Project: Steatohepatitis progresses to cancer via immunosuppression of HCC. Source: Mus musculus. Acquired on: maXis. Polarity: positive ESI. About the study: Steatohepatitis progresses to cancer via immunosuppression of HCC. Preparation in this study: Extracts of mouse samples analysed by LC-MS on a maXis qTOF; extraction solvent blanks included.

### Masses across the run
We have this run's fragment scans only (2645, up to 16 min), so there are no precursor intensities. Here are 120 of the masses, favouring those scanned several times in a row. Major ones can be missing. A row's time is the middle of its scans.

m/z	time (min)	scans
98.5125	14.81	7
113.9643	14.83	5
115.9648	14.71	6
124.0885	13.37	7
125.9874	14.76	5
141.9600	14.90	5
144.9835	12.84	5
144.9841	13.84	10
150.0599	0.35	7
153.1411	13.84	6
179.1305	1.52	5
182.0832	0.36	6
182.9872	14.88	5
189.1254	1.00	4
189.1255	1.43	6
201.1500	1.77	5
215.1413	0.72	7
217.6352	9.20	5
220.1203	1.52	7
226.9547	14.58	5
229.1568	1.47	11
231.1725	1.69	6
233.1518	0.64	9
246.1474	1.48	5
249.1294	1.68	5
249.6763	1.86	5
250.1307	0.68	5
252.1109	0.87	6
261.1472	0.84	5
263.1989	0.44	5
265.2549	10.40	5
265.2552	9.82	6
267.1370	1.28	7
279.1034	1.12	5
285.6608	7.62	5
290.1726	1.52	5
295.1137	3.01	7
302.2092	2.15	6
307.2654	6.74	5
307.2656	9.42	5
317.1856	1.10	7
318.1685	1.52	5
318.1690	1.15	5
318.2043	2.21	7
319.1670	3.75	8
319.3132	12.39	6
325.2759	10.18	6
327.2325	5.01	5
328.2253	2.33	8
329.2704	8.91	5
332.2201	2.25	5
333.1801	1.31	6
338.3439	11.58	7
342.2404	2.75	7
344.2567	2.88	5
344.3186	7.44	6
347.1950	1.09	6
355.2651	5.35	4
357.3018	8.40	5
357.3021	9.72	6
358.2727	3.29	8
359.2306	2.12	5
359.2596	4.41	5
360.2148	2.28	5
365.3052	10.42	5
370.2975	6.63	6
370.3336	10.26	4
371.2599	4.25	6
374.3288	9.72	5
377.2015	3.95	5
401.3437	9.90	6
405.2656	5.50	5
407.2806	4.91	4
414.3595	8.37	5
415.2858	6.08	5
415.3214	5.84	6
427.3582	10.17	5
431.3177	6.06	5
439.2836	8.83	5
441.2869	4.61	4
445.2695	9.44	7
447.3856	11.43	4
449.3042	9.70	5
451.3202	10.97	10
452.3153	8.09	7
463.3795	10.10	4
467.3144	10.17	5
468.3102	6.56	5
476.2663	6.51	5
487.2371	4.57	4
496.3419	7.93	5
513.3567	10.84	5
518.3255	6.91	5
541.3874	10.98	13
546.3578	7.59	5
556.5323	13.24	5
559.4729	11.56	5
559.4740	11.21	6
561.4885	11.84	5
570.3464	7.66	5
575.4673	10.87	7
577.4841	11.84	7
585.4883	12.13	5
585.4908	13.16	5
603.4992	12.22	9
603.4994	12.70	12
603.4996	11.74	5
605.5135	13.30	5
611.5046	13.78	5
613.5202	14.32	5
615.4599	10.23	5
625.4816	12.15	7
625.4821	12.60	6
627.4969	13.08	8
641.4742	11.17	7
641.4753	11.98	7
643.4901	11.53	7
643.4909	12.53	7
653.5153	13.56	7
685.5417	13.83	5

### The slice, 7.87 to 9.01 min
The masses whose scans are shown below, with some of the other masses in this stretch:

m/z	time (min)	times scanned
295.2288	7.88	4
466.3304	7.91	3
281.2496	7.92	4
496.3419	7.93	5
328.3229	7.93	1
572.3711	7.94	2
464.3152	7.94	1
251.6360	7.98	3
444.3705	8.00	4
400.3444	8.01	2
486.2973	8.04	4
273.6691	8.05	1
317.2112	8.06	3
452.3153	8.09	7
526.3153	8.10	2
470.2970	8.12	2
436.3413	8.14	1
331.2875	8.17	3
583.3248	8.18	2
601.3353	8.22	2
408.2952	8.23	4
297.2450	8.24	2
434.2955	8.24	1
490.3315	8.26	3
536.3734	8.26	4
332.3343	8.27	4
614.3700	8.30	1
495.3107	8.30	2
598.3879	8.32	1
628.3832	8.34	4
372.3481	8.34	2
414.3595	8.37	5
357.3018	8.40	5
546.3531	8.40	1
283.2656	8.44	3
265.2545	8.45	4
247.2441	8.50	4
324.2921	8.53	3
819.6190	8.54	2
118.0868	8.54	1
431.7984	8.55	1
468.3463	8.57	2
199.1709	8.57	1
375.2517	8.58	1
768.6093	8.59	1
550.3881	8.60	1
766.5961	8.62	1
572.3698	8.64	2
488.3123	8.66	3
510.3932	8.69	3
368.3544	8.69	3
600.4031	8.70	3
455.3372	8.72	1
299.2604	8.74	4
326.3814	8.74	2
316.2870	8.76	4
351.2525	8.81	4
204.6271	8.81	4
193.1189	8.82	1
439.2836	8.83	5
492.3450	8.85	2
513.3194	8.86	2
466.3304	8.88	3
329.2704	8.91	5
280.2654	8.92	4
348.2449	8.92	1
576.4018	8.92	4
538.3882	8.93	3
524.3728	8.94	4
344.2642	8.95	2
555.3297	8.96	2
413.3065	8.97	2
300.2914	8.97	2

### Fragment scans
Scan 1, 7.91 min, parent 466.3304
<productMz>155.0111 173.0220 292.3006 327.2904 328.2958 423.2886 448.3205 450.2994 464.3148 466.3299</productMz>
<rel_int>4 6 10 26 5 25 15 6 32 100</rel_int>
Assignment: Neutral losses: H2O to 448.3205. The ion is C23H49NO6P+. (p = 0.98) Class: Glycerophospholipids.

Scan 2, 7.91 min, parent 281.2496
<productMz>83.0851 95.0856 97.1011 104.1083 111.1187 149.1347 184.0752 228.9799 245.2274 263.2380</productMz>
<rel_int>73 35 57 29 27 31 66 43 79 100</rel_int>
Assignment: Neutral losses: H2O to 263.2380, 2 H2O to 245.2274. Small ions: 149.1347 C11H17+, 111.1187 C8H15+, 97.1011 C7H13+, 83.0851 C6H11+.

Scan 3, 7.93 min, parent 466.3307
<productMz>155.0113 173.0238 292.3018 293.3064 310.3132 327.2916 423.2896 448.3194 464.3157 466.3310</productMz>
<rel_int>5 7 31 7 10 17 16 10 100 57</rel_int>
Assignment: The ion is C23H49NO6P+.

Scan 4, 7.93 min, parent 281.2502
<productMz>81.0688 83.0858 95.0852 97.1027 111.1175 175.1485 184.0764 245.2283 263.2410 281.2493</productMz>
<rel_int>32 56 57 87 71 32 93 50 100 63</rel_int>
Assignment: Neutral losses: H2O to 263.2410, 2 H2O to 245.2283. Small ions: 111.1175 C8H15+, 97.1027 C7H13+, 83.0858 C6H11+.

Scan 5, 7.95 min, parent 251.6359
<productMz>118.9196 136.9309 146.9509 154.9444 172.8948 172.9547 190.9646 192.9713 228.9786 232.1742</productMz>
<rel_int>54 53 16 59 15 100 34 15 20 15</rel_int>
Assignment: Likely inorganic or metal-containing ion. This scan alone may not settle the call. (p = 0.78)

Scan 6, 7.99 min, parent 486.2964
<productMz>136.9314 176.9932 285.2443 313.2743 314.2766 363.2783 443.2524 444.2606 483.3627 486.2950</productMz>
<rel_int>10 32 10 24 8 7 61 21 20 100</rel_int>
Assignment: Tentatively the lipid LPE O-18:2 (C23H46NO6P, [M+Na]+). This scan alone may not settle the call. (p = 0.54)

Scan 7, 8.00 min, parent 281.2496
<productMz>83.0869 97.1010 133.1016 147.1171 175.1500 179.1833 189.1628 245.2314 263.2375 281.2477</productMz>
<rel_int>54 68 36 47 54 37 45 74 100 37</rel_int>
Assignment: Neutral losses: H2O to 263.2375. Small ions: 97.1010 C7H13+, 83.0869 C6H11+.

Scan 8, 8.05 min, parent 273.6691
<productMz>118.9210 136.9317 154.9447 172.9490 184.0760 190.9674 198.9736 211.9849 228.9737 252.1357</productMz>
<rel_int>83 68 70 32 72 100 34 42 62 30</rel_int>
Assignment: Likely inorganic or metal-containing ion. This scan alone may not settle the call. (p = 0.76)

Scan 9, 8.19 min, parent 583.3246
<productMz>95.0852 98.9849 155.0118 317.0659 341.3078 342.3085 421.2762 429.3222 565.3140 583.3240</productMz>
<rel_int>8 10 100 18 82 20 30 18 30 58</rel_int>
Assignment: Neutral losses: H2O to 565.3140. Likely the lipid LPI 18:0 (C27H53O12P, [M+H-H2O]+). (p = 0.74)

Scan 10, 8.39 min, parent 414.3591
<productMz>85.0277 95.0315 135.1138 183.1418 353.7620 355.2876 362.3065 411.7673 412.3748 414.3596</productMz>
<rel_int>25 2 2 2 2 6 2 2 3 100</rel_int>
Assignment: Neutral losses: C3H9N to 355.2876. Tentative composition C24H48NO4+. (p = 0.82) Class: Fatty Acyls.

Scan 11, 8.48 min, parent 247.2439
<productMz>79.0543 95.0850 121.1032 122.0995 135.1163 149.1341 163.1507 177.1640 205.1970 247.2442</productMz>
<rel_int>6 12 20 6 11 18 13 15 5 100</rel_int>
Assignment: The ion is C18H31+. (p = 1.00)

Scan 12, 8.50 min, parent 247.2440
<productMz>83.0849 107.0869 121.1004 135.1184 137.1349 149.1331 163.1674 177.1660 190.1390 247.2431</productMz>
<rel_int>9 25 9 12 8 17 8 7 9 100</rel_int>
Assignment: The ion is C18H31+. (p = 0.94)

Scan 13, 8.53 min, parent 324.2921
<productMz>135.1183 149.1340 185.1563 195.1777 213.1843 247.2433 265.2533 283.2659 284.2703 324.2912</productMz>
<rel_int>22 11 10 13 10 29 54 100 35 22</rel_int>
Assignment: Tentative composition C20H38NO2+. (p = 0.64)

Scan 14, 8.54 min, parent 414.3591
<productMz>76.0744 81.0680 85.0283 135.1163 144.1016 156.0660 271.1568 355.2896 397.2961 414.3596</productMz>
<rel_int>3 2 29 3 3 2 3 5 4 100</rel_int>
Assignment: CAR 17:0, C24H47NO4, [M+H]+; acylcarnitine by its class-specific fragments.

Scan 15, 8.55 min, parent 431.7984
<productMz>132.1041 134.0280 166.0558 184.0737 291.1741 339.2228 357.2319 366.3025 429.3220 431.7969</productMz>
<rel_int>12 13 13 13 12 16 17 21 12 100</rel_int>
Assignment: Small ions: 132.1041 C6H14NO2+.

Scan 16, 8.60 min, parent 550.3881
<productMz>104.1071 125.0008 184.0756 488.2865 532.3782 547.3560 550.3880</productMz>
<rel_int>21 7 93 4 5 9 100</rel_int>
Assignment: Lipid: LPC 20:1 (C28H56NO7P, [M+H]+).

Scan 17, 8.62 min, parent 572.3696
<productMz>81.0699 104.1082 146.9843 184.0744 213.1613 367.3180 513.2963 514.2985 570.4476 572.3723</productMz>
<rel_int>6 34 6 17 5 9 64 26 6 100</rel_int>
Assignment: Elutes with scan 16, and together they fit one molecule, C28H56NO7P, as [M+H]+ there and [M+Na]+ here. That would make the ion C28H56NNaO7P+.

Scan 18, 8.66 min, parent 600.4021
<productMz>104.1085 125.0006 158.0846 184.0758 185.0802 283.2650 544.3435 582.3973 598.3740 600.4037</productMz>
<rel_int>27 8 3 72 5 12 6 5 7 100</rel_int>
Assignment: Tentatively the lipid LPC 24:4 (C32H58NO7P, [M+H]+). (p = 0.66)

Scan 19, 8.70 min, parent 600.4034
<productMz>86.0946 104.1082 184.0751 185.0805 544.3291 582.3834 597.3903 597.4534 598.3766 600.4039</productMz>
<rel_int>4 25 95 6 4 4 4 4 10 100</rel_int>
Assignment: Level 3: LPC 24:4 | C32H58NO7P | [M+H]+.

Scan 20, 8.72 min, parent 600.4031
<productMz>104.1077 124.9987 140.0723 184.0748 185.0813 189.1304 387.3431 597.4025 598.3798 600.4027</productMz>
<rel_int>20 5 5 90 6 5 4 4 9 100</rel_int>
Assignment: LPC 24:4, C32H58NO7P, [M+H]+; lysophosphatidylcholine by its class-specific fragments.

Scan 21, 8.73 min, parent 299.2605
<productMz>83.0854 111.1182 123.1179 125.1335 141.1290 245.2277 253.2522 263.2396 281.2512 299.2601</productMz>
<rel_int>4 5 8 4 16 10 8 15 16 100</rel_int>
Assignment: The ion is C18H35O3+. (p = 1.00)

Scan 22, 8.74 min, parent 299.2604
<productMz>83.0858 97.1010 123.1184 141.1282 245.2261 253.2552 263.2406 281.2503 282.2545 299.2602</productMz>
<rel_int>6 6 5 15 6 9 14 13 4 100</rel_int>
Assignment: The ion is C18H35O3+. (p = 1.00)

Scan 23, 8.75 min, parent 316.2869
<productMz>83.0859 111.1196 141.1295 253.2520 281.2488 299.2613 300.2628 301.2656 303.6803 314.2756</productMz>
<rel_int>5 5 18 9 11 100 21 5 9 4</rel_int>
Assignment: Ion C18H38NO3+, likely [M+NH4]+ of C18H34O3; structure open. (p = 0.94). Class: Fatty Acyls.
Structure candidates for C18H34O3 [M+NH4]+, most likely first: 28% 10-Oxooctadecanoic acid, CCCCCCCCC(=O)CCCCCCCCC(=O)O | 5% FA 18:1+1O, CCCCCCCCC1OC1CCCCCCCC(=O)O | 67% not listed

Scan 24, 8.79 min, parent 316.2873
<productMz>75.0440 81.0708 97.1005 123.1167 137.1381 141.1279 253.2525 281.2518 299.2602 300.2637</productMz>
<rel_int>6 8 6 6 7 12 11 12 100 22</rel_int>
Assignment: Ion C18H38NO3+, likely [M+NH4]+ of C18H34O3; structure open. (p = 0.93). Class: Fatty Acyls.
Structure candidates for C18H34O3 [M+NH4]+, most likely first: 28% 10-Oxooctadecanoic acid, CCCCCCCCC(=O)CCCCCCCCC(=O)O | 5% FA 18:1+1O, CCCCCCCCC1OC1CCCCCCCC(=O)O | 67% not listed

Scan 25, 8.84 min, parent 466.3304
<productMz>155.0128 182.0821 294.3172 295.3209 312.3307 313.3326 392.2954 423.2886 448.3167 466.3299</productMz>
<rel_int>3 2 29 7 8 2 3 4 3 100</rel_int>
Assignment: Ion C23H49NO6P+, likely [M+H]+ of C23H48NO6P; structure open. (p = 0.95). Class: Glycerophospholipids.
Structure candidates for C23H48NO6P [M+H]+, most likely first: 9% CCCCCCCCC=CCCCCCCCCNCCOP(=O)(O)OCC(O)CO (in silico) | 91% not listed

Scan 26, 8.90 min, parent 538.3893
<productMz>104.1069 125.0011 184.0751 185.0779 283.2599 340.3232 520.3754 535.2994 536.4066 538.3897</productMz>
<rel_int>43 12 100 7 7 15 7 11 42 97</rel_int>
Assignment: LPC 19:0, C27H56NO7P, [M+H]+; lysophosphatidylcholine by its class-specific fragments.

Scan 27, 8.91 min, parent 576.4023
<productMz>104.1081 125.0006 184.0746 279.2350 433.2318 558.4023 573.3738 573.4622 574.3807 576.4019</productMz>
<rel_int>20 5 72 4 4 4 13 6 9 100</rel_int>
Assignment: LPC 22:2, C30H58NO7P, [M+H]+; lysophosphatidylcholine by its class-specific fragments.

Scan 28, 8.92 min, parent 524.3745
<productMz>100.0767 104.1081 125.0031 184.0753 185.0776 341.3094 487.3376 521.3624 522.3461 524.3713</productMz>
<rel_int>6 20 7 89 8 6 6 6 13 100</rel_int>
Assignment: LPC 18:0, C26H54NO7P, [M+H]+; lysophosphatidylcholine by its class-specific fragments.

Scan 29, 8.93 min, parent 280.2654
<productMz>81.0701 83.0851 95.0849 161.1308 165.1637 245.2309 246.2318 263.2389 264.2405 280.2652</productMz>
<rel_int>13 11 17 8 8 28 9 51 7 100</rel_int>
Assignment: The ion is C18H34NO+. (p = 0.98)

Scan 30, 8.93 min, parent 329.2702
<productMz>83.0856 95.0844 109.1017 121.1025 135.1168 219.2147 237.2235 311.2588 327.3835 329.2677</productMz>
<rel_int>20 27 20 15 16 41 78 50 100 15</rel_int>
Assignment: Neutral losses: H2O to 311.2588. The ion is C19H37O4+.

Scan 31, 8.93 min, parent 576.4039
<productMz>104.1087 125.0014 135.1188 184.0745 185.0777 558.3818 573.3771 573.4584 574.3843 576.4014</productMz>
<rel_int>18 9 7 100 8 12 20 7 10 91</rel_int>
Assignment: [M+H]+ of LPC 22:2, C30H58NO7P (rule-based lipid annotation).

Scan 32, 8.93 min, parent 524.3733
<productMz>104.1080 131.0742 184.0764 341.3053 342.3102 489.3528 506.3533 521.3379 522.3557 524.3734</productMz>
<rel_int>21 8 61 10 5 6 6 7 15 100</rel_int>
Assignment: Fragments are those of a lysophosphatidylcholine. Mass fits LPC 18:0, C26H54NO7P, as [M+H]+.

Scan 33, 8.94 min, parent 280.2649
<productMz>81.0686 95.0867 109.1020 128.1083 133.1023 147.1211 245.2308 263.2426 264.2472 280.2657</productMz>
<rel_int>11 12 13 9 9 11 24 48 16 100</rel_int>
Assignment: Tentative composition C18H34NO+.

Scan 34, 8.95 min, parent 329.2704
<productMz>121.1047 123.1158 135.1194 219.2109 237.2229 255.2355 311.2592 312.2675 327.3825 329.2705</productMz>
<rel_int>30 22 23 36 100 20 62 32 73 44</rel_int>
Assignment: The ion is C19H37O4+. (p = 0.97)

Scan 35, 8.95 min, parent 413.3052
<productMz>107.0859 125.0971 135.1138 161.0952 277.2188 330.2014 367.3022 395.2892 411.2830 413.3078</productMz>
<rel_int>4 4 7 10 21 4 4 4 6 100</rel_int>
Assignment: Neutral losses: CH2O2 to 367.3022.

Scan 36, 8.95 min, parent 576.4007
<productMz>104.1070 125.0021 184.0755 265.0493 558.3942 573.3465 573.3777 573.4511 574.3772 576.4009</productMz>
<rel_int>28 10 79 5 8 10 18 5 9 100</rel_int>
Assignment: Neutral losses: H2O to 558.3942. Tentatively the lipid LPC 22:2 (C30H58NO7P, [M+H]+). This scan alone may not settle the call. (p = 0.68)

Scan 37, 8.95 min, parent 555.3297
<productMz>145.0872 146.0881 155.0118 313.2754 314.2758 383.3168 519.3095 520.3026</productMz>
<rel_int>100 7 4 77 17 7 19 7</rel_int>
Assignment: Neutral losses: 2 H2O to 519.3095. Ion C26H52O10P+, likely [M+H]+ of C26H51O10P; structure open. (p = 0.74) Class: Glycerophospholipids.

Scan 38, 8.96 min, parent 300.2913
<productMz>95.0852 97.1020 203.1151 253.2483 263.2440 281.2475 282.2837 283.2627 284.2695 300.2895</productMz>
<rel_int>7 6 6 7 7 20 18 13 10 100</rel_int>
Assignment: The ion is C18H38NO2+.

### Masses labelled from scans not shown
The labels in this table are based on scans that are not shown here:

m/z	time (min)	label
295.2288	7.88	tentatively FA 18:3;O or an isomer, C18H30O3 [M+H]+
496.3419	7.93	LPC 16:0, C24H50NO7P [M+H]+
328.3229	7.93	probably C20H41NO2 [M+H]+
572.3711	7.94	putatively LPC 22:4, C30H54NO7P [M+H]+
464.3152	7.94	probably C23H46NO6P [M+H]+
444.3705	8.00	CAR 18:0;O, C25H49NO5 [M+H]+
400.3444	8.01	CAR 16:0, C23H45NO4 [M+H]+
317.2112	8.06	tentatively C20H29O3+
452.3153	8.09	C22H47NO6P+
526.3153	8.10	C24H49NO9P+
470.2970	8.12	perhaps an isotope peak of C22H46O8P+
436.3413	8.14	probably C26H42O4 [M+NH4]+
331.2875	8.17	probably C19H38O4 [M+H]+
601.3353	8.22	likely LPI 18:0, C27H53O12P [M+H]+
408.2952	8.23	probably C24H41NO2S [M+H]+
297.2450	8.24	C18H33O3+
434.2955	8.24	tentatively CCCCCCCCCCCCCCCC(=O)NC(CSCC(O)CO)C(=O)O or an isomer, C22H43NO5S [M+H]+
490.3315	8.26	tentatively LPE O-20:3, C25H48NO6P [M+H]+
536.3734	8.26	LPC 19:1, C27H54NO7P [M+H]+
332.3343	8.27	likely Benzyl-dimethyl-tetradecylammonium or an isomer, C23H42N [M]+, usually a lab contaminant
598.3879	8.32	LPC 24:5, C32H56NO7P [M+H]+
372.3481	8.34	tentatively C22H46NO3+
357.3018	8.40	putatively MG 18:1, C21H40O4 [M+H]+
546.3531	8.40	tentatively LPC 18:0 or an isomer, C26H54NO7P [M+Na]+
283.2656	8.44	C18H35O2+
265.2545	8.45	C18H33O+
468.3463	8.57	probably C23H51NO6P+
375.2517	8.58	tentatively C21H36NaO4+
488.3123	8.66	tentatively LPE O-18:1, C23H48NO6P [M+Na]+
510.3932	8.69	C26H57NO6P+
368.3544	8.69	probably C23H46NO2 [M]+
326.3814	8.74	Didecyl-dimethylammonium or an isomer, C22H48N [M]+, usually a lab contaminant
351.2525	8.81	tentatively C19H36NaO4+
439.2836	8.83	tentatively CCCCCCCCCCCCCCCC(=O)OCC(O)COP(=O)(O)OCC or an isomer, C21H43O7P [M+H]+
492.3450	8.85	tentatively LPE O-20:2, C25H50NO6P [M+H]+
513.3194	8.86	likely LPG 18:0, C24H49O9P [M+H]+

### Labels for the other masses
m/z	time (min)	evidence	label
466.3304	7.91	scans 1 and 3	C23H49NO6P+
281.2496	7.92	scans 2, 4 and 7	no label
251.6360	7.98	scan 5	probably an inorganic or metal-containing ion
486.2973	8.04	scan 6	tentatively LPE O-18:2, C23H46NO6P [M+Na]+
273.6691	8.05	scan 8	probably an inorganic or metal-containing ion
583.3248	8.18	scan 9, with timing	probably [M+H-H2O]+ of the molecule that gives 601.3353 (likely LPI 18:0)
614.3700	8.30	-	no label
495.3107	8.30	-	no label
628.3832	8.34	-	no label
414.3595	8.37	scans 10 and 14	CAR 17:0, C24H47NO4 [M+H]+
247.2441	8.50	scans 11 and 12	C18H31+
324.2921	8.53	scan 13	tentatively C20H38NO2+
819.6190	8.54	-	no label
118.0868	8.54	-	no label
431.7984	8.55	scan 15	no label
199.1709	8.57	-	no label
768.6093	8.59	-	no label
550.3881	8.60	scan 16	LPC 20:1, C28H56NO7P [M+H]+
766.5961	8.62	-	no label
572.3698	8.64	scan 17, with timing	probably [M+Na]+ of the molecule that gives 550.3881 (LPC 20:1)
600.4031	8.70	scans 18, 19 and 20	LPC 24:4, C32H58NO7P [M+H]+
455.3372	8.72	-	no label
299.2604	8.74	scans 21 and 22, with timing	probably [M+H]+ of the molecule that gives 316.2870 (C18H34O3)
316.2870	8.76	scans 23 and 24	probably C18H34O3 [M+NH4]+
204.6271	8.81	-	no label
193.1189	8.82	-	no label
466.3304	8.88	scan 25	probably C23H48NO6P [M+H]+
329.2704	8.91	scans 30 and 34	probably C19H37O4+
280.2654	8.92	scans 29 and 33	C18H34NO+
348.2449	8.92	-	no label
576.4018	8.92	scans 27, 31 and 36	LPC 22:2, C30H58NO7P [M+H]+
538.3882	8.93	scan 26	LPC 19:0, C27H56NO7P [M+H]+
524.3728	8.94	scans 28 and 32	LPC 18:0, C26H54NO7P [M+H]+
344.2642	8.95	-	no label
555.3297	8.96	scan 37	probably C26H51O10P [M+H]+
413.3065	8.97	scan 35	no label
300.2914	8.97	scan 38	probably C18H38NO2+

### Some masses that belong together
- At 8.22 min, 2 masses probably come from one molecule, likely LPI 18:0 (C27H53O12P): 601.3353 [M+H]+ and 583.3248 [M+H-H2O]+.
- At 8.60 min, 2 masses probably come from one molecule, LPC 20:1 (C28H56NO7P): 550.3881 [M+H]+ and 572.3698 [M+Na]+.
- At 8.76 min, 2 masses probably come from one molecule, C18H34O3: 316.2870 [M+NH4]+ and 299.2604 [M+H]+.